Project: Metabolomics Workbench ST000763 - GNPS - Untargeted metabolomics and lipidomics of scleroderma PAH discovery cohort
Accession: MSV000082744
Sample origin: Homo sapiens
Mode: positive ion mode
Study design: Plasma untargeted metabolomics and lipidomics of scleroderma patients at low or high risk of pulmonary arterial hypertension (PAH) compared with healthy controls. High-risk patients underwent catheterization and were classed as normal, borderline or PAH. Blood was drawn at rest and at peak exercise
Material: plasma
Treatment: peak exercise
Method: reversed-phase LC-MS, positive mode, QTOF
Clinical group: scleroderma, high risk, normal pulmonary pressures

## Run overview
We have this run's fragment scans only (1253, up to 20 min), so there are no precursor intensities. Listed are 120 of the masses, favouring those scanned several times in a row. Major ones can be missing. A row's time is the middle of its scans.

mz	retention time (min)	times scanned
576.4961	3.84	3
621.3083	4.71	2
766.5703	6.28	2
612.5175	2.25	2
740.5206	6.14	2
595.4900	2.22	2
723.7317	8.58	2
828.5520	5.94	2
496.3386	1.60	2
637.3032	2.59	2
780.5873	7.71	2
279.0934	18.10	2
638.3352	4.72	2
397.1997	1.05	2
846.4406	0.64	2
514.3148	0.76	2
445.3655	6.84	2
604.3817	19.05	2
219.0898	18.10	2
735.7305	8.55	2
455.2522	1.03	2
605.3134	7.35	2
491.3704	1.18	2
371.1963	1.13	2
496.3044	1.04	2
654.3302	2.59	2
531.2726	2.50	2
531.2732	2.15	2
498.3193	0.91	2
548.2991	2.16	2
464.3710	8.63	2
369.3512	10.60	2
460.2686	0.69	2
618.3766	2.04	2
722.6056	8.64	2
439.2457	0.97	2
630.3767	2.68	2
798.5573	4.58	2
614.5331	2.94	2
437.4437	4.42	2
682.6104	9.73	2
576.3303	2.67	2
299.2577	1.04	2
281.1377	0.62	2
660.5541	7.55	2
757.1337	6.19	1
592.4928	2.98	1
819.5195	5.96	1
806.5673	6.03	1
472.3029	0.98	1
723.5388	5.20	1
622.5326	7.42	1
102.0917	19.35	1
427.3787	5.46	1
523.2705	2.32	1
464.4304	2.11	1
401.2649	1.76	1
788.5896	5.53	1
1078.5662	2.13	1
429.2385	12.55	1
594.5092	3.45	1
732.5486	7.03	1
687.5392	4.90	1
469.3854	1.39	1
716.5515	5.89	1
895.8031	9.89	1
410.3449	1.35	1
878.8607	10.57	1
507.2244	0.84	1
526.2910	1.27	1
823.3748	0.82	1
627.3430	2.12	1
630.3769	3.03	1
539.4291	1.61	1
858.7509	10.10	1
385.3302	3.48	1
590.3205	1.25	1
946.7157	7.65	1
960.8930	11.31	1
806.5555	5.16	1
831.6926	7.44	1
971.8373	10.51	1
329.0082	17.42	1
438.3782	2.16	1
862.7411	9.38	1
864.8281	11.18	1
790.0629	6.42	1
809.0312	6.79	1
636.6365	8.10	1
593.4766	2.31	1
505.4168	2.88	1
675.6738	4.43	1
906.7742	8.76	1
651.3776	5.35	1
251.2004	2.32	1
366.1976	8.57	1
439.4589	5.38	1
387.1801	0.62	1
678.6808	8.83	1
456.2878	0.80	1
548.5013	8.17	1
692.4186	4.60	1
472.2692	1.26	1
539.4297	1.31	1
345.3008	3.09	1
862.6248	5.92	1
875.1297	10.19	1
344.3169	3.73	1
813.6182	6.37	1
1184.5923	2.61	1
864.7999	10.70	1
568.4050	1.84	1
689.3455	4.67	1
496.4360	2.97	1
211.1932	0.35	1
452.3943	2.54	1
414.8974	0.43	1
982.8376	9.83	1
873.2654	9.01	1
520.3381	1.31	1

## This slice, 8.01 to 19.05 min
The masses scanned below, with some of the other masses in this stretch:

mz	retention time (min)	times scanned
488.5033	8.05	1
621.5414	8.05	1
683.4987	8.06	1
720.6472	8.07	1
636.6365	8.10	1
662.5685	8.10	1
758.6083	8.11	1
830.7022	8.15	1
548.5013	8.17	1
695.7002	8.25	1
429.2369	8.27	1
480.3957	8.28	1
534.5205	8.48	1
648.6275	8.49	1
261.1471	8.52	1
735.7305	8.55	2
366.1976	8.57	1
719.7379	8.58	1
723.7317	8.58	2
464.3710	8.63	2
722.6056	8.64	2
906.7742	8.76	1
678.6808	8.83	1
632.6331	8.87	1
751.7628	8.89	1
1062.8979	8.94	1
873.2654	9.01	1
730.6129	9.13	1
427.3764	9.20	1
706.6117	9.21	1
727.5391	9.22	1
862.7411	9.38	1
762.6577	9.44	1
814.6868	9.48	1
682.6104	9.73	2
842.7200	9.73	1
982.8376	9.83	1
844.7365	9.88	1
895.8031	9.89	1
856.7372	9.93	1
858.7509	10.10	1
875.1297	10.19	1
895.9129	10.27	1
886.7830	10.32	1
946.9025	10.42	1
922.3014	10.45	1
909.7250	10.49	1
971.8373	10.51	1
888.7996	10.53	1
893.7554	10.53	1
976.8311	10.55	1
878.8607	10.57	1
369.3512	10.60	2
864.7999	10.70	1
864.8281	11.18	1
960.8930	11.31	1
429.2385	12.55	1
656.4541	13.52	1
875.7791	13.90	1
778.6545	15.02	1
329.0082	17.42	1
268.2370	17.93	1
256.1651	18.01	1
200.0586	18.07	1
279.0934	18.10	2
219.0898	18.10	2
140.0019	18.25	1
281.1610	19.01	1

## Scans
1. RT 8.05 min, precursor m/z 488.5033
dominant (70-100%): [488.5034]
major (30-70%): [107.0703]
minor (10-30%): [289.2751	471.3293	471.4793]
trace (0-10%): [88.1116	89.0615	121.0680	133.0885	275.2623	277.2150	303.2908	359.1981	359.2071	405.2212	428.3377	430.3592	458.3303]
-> Tentative composition C30H66NO3+. A better scan would help confirm this. Estimated probability 0.74.
Peaks: 107.0703: C4H11O3+ | 289.2751: C17H37O3+ | 303.2908: C18H39O3+ | 471.4793: C30H63O3+ | 488.5034: precursor
Chance of each structure for C30H62O3 [M+NH4]+: 1-[2-(2-tridecoxyethoxy)ethoxy]tridecane, CCCCCCCCCCCCCOCCOCCOCCCCCCCCCCCCC (15%) | CCCCCCCCCCCCCCCCCCCCCCCCCCOCCOCCO (in silico) (7%) | something else (78%)

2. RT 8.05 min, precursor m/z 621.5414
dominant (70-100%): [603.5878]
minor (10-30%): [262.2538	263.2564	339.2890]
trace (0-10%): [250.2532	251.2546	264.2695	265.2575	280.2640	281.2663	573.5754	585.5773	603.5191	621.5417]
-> Tentative composition C39H73O5+. Much of the strong signal is not assigned to this ion.

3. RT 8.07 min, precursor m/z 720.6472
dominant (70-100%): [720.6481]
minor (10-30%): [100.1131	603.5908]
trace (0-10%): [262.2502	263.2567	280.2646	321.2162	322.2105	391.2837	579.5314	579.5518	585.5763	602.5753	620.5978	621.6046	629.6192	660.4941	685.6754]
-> Tentative composition C45H86NO5+. Estimated probability 0.78.
Peaks: 100.1131: C6H14N+ | 280.2646: C18H34NO+ | 391.2837: C24H39O4+ | 602.5753: C36H76NO5+ | 603.5908: C44H75+ | 620.5978: C40H78NO3+ | 720.6481: precursor
Chance of each structure for C45H85NO5 [M+H]+: CCCCCCCCC=CCCCCCCCC(=O)OCC(COCCN(CC)CC)OC(=O)CCCCCCCC=CCCCCCCCC (25%) | something else (75%)

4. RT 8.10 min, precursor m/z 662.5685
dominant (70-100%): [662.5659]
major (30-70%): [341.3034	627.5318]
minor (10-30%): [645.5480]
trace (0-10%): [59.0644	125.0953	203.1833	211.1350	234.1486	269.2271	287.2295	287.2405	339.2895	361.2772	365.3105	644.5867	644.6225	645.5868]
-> Lipid: DG 18:0_20:4 (C41H72O5, [M+NH4]+). Double-bond positions are not determined.
Peaks: 269.2271: C20H29+ | 339.2895: C21H39O3+ | 645.5480: C41H73O5+ | 662.5659: precursor

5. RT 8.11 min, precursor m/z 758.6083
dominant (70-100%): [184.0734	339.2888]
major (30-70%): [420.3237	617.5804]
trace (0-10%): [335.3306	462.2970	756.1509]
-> Composition C43H85NO7P+; not identified further. Estimated probability 0.99. Likely class: Glycerophospholipids.
Peaks: 184.0734: C5H15NO4P+ | 335.3306: C23H43O+ | 339.2888: C21H39O3+ | 420.3237: C22H47NO4P+ | 462.2970: C23H45NO6P+

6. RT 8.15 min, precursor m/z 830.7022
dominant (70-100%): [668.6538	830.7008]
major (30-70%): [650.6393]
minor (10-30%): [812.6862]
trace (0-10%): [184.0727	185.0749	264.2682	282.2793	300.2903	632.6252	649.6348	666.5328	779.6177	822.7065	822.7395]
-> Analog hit: HexCer 42:1;O4 | [M+H]+ | delta -13.9793 | +H2 -O. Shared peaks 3, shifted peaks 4. So [M+H]+ of C48H95NO9. Likely change: a carbonyl reduced to CH2. Treat the relationship as a lead only.
Peaks: 264.2682: C18H34N+ | 282.2793: C18H36NO+ | 300.2903: C18H38NO2+ | 650.6393: C46H82O+• | 668.6538: C42H86NO4+ | 830.7008: precursor

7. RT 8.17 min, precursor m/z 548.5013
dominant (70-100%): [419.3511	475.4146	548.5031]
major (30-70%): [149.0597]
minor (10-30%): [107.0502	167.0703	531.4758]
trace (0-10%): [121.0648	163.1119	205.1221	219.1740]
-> Likely Irganox 1076, CCCCCCCCCCCCCCCCCCOC(=O)CCc1cc(C(C)(C)C)c(O)c(C(C)(C)C)c1 or a close isomer (C35H62O3, [M+NH4]+). Estimated probability 0.87. Likely class: Fatty Acyls.
Peaks: 107.0502: C7H7O+ | 149.0597: C9H9O2+ | 163.1119: C11H15O+ | 167.0703: C9H11O3+ | 419.3511: C27H47O3+ | 475.4146: C31H55O3+ | 531.4758: C35H63O3+ | 548.5031: precursor
Chance of each structure for C35H62O3 [M+NH4]+: Irganox 1076, CCCCCCCCCCCCCCCCCCOC(=O)CCc1cc(C(C)(C)C)c(O)c(C(C)(C)C)c1 (39%) | octadecyl 3-(2,3-ditert-butyl-4-hydroxyphenyl)propanoate, CCCCCCCCCCCCCCCCCCOC(=O)CCc1ccc(O)c(C(C)(C)C)c1C(C)(C)C (3%) | something else (58%)

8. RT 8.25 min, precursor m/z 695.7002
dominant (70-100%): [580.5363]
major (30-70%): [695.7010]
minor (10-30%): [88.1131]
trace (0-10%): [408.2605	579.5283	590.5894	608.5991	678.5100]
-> Likely inorganic or metal-containing ion. Estimated probability 0.80.

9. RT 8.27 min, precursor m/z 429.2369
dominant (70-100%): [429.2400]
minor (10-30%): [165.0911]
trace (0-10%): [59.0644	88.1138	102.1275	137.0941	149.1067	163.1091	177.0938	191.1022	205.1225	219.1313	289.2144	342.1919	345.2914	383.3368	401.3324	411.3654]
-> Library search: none. Formula: undetermined. Low-mass fragments fit 149.1067 C9H13N2+, 102.1275 C6H16N+.

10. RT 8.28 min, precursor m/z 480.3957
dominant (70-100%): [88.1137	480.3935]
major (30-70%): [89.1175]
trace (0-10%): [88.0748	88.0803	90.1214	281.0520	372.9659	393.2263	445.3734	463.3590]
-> Tentative composition C29H52NO4+. What was isolated is the M+2 isotope of that ion.

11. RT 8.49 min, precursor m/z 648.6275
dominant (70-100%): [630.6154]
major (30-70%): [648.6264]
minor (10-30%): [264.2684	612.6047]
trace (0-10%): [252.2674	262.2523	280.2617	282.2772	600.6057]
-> Composition C42H82NO3+; not identified further. A better scan would help confirm this.

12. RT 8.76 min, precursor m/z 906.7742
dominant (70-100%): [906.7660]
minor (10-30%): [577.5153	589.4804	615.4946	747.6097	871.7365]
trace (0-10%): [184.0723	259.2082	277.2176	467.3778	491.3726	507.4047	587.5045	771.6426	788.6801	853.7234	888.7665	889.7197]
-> [M+NH4]+ of C55H100O8. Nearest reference: TG 52:3;O2; the fit is partial. Only the total of carbons and double bonds is known. Belongs to triacylglycerol.
Peaks: 277.2176: C18H29O2+ | 491.3726: C30H51O5+ | 507.4047: C31H55O5+ | 589.4804: C37H65O5+

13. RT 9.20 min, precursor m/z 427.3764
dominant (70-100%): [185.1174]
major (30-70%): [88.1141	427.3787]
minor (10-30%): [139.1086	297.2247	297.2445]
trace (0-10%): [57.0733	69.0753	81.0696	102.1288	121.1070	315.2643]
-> C26H51O4+; most likely C26H50O4 as [M+H]+. No structure assigned. Estimated probability 0.96. Likely class: Fatty Acyls.
Peaks: 81.0696: C6H9+ | 185.1174: C10H17O3+ | 297.2445: C18H33O3+ | 427.3787: precursor

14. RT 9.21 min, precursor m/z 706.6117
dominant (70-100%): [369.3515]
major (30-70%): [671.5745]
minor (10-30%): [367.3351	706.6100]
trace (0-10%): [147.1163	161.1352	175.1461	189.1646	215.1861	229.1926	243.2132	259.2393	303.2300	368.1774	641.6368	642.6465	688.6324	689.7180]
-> Lipid CE 20:4;O (C47H76O3, [M+NH4]+); chains and positions are not fixed. Estimated probability 0.98.
Peaks: 367.3351: C27H43+ | 369.3515: C27H45+ | 671.5745: C47H75O2+ | 706.6100: precursor

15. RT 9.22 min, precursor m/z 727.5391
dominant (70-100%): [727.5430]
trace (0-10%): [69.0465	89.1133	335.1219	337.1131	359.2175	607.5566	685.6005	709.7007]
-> Elutes with scan 14, and together they fit one molecule, C47H76O3, as [M+NH4]+ there and [M+K]+ here. The ion is then C47H76KO3+.

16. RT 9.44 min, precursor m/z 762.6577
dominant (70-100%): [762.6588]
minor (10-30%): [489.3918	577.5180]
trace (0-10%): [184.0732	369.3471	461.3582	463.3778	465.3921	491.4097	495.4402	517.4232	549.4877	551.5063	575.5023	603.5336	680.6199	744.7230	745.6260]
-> Composition C47H88NO6+; not identified further. Estimated probability 0.99. Likely class: Glycerolipids.
Peaks: 463.3778: C29H51O4+ | 465.3921: C29H53O4+ | 491.4097: C31H55O4+ | 495.4402: C31H59O4+ | 517.4232: C33H57O4+ | 549.4877: C35H65O4+ | 551.5063: C35H67O4+ | 575.5023: C37H67O4+ | 577.5180: C37H69O4+ | 603.5336: C39H71O4+ | 680.6199: C42H82NO5+ | 762.6588: precursor

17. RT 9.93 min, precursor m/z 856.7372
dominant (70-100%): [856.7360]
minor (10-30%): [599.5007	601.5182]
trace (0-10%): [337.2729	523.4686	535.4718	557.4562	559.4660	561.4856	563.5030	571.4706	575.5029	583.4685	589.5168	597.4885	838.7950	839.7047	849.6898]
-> Composition C54H98NO6+; not identified further. Estimated probability 1.00. Likely class: Glycerolipids.
Peaks: 337.2729: C21H37O3+ | 535.4718: C34H63O4+ | 557.4562: C36H61O4+ | 561.4856: C36H65O4+ | 563.5030: C36H67O4+ | 571.4706: C37H63O4+ | 575.5029: C37H67O4+ | 589.5168: C38H69O4+ | 597.4885: C39H65O4+ | 601.5182: C39H69O4+ | 856.7360: precursor

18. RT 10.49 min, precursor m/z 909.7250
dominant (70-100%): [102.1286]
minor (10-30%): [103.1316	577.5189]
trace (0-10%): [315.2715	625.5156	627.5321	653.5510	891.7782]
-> Tentative composition C56H102KO6+. Another ion of the same compound would help confirm this.

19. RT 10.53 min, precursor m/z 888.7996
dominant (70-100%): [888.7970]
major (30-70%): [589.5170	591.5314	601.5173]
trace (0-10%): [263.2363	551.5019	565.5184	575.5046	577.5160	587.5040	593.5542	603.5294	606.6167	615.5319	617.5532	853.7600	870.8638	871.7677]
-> Lipid: TG 53:3 (C56H102O6, [M+NH4]+). Sum composition; the individual chains are not resolved.
Peaks: 575.5046: C37H67O4+ | 587.5040: C38H67O4+ | 589.5170: C38H69O4+ | 601.5173: C39H69O4+ | 888.7970: precursor

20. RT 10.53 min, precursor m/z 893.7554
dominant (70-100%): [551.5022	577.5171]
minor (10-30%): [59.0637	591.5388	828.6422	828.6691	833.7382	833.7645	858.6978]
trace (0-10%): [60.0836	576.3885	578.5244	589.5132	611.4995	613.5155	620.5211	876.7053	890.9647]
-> Elutes with scan 19, and the two masses fit one molecule, C56H102O6, as [M+NH4]+ there and [M+Na]+ here. So this ion is probably C56H102NaO6+.
Peaks: 591.5388: C38H71O4+ | 611.4995: C38H68NaO4+ | 613.5155: C38H70NaO4+ | 833.7382: C54H98NaO4+ | 833.7645: C53H101O6+

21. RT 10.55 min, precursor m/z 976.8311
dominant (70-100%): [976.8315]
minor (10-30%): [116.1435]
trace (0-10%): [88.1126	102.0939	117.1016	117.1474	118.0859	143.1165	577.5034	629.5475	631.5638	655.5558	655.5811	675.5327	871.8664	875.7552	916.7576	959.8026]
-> Tentative composition C63H110NO6+. Estimated probability 0.75.
Peaks: 631.5638: C41H75O4+ | 675.5327: C45H71O4+ | 959.8026: C63H107O6+ | 976.8315: precursor

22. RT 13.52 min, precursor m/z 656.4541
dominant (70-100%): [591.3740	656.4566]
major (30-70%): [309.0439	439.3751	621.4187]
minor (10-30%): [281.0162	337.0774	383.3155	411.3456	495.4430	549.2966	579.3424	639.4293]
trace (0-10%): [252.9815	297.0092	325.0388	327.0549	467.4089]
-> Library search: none. Formula: undetermined. Losses from the precursor: NH3 to 639.4293, H2O + NH3 to 621.4187.

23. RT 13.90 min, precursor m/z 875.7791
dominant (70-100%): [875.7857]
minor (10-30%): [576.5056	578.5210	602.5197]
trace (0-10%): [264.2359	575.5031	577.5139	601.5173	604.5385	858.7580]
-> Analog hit: TG 50:3 | [M+NH4]+ | delta +29.0265 | +CH3N. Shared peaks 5, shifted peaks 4. Formula C54H99NO6, [M+NH4]+. Treat the relationship as a lead only.
Peaks: 577.5139: C32H69N2O6+ | 858.7580: C54H100NO6+ | 875.7857: precursor

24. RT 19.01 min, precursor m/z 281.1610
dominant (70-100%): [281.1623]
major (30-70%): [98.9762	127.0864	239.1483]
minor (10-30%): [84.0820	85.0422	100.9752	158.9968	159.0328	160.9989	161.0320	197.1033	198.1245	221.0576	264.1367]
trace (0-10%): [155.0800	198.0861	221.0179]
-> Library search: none. Formula: undetermined. Losses from the precursor: NH3 to 264.1367.

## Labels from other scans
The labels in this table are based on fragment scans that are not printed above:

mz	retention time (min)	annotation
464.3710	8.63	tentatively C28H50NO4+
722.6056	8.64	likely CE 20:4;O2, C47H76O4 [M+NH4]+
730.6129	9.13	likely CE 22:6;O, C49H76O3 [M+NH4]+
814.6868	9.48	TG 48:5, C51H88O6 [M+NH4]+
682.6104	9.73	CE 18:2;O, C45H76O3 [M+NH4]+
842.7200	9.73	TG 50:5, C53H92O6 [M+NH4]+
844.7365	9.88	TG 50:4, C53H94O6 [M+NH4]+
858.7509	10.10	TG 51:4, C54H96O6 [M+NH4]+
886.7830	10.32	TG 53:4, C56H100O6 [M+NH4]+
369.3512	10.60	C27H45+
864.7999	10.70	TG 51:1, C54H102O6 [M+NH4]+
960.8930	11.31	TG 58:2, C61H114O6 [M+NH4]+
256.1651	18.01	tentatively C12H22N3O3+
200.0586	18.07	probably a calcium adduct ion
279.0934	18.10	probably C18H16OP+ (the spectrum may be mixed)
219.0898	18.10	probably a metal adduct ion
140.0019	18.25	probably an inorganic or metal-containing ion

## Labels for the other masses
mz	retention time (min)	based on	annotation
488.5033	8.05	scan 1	tentatively C30H66NO3+
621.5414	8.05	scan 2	tentatively C39H73O5+ (the spectrum may be mixed)
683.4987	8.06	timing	probably [M+K]+ of the molecule that gives 662.5685 (DG 18:0_20:4)
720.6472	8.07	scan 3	tentatively C45H86NO5+
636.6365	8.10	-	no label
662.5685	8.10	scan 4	DG 18:0_20:4, C41H72O5 [M+NH4]+
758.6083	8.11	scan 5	C43H85NO7P+
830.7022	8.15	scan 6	probably C48H95NO9 [M+H]+
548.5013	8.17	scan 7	likely Irganox 1076 or an isomer, C35H62O3 [M+NH4]+, usually a lab contaminant
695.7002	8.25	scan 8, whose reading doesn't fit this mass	no label
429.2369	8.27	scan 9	no label
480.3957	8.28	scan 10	perhaps an isotope peak of C29H52NO4+
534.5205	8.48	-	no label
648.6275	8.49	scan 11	probably C42H82NO3+
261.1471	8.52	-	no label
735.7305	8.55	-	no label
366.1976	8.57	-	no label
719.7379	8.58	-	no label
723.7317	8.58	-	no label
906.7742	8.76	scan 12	tentatively TG 52:3;O2 or an isomer, C55H100O8 [M+NH4]+
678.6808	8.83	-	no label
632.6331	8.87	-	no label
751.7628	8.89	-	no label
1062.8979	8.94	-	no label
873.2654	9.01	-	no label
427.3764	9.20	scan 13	probably C26H50O4 [M+H]+
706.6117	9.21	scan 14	CE 20:4;O, C47H76O3 [M+NH4]+
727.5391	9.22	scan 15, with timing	probably [M+K]+ of the molecule that gives 706.6117 (CE 20:4;O)
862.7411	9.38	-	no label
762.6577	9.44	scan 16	C47H88NO6+
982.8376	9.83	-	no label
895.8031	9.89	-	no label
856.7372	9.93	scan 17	C54H98NO6+
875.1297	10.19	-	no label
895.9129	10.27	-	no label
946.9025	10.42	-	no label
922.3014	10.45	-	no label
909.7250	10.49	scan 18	tentatively C56H102KO6+
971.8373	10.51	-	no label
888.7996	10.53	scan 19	TG 53:3, C56H102O6 [M+NH4]+
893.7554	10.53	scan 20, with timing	probably [M+Na]+ of the molecule that gives 888.7996 (TG 53:3)
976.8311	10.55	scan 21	tentatively C63H110NO6+
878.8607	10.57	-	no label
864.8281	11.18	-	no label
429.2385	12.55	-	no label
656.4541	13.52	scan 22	no label
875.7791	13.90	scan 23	probably C54H99NO6 [M+NH4]+
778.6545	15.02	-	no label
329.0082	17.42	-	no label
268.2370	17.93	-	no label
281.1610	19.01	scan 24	no label

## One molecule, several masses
- At 8.10 min, 2 masses probably come from one molecule, DG 18:0_20:4 (C41H72O5): 662.5685 [M+NH4]+ and 683.4987 [M+K]+.
- At 9.21 min, 2 masses probably come from one molecule, CE 20:4;O (C47H76O3): 706.6117 [M+NH4]+ and 727.5391 [M+K]+.
- At 10.53 min, 2 masses probably come from one molecule, TG 53:3 (C56H102O6): 888.7996 [M+NH4]+ and 893.7554 [M+Na]+.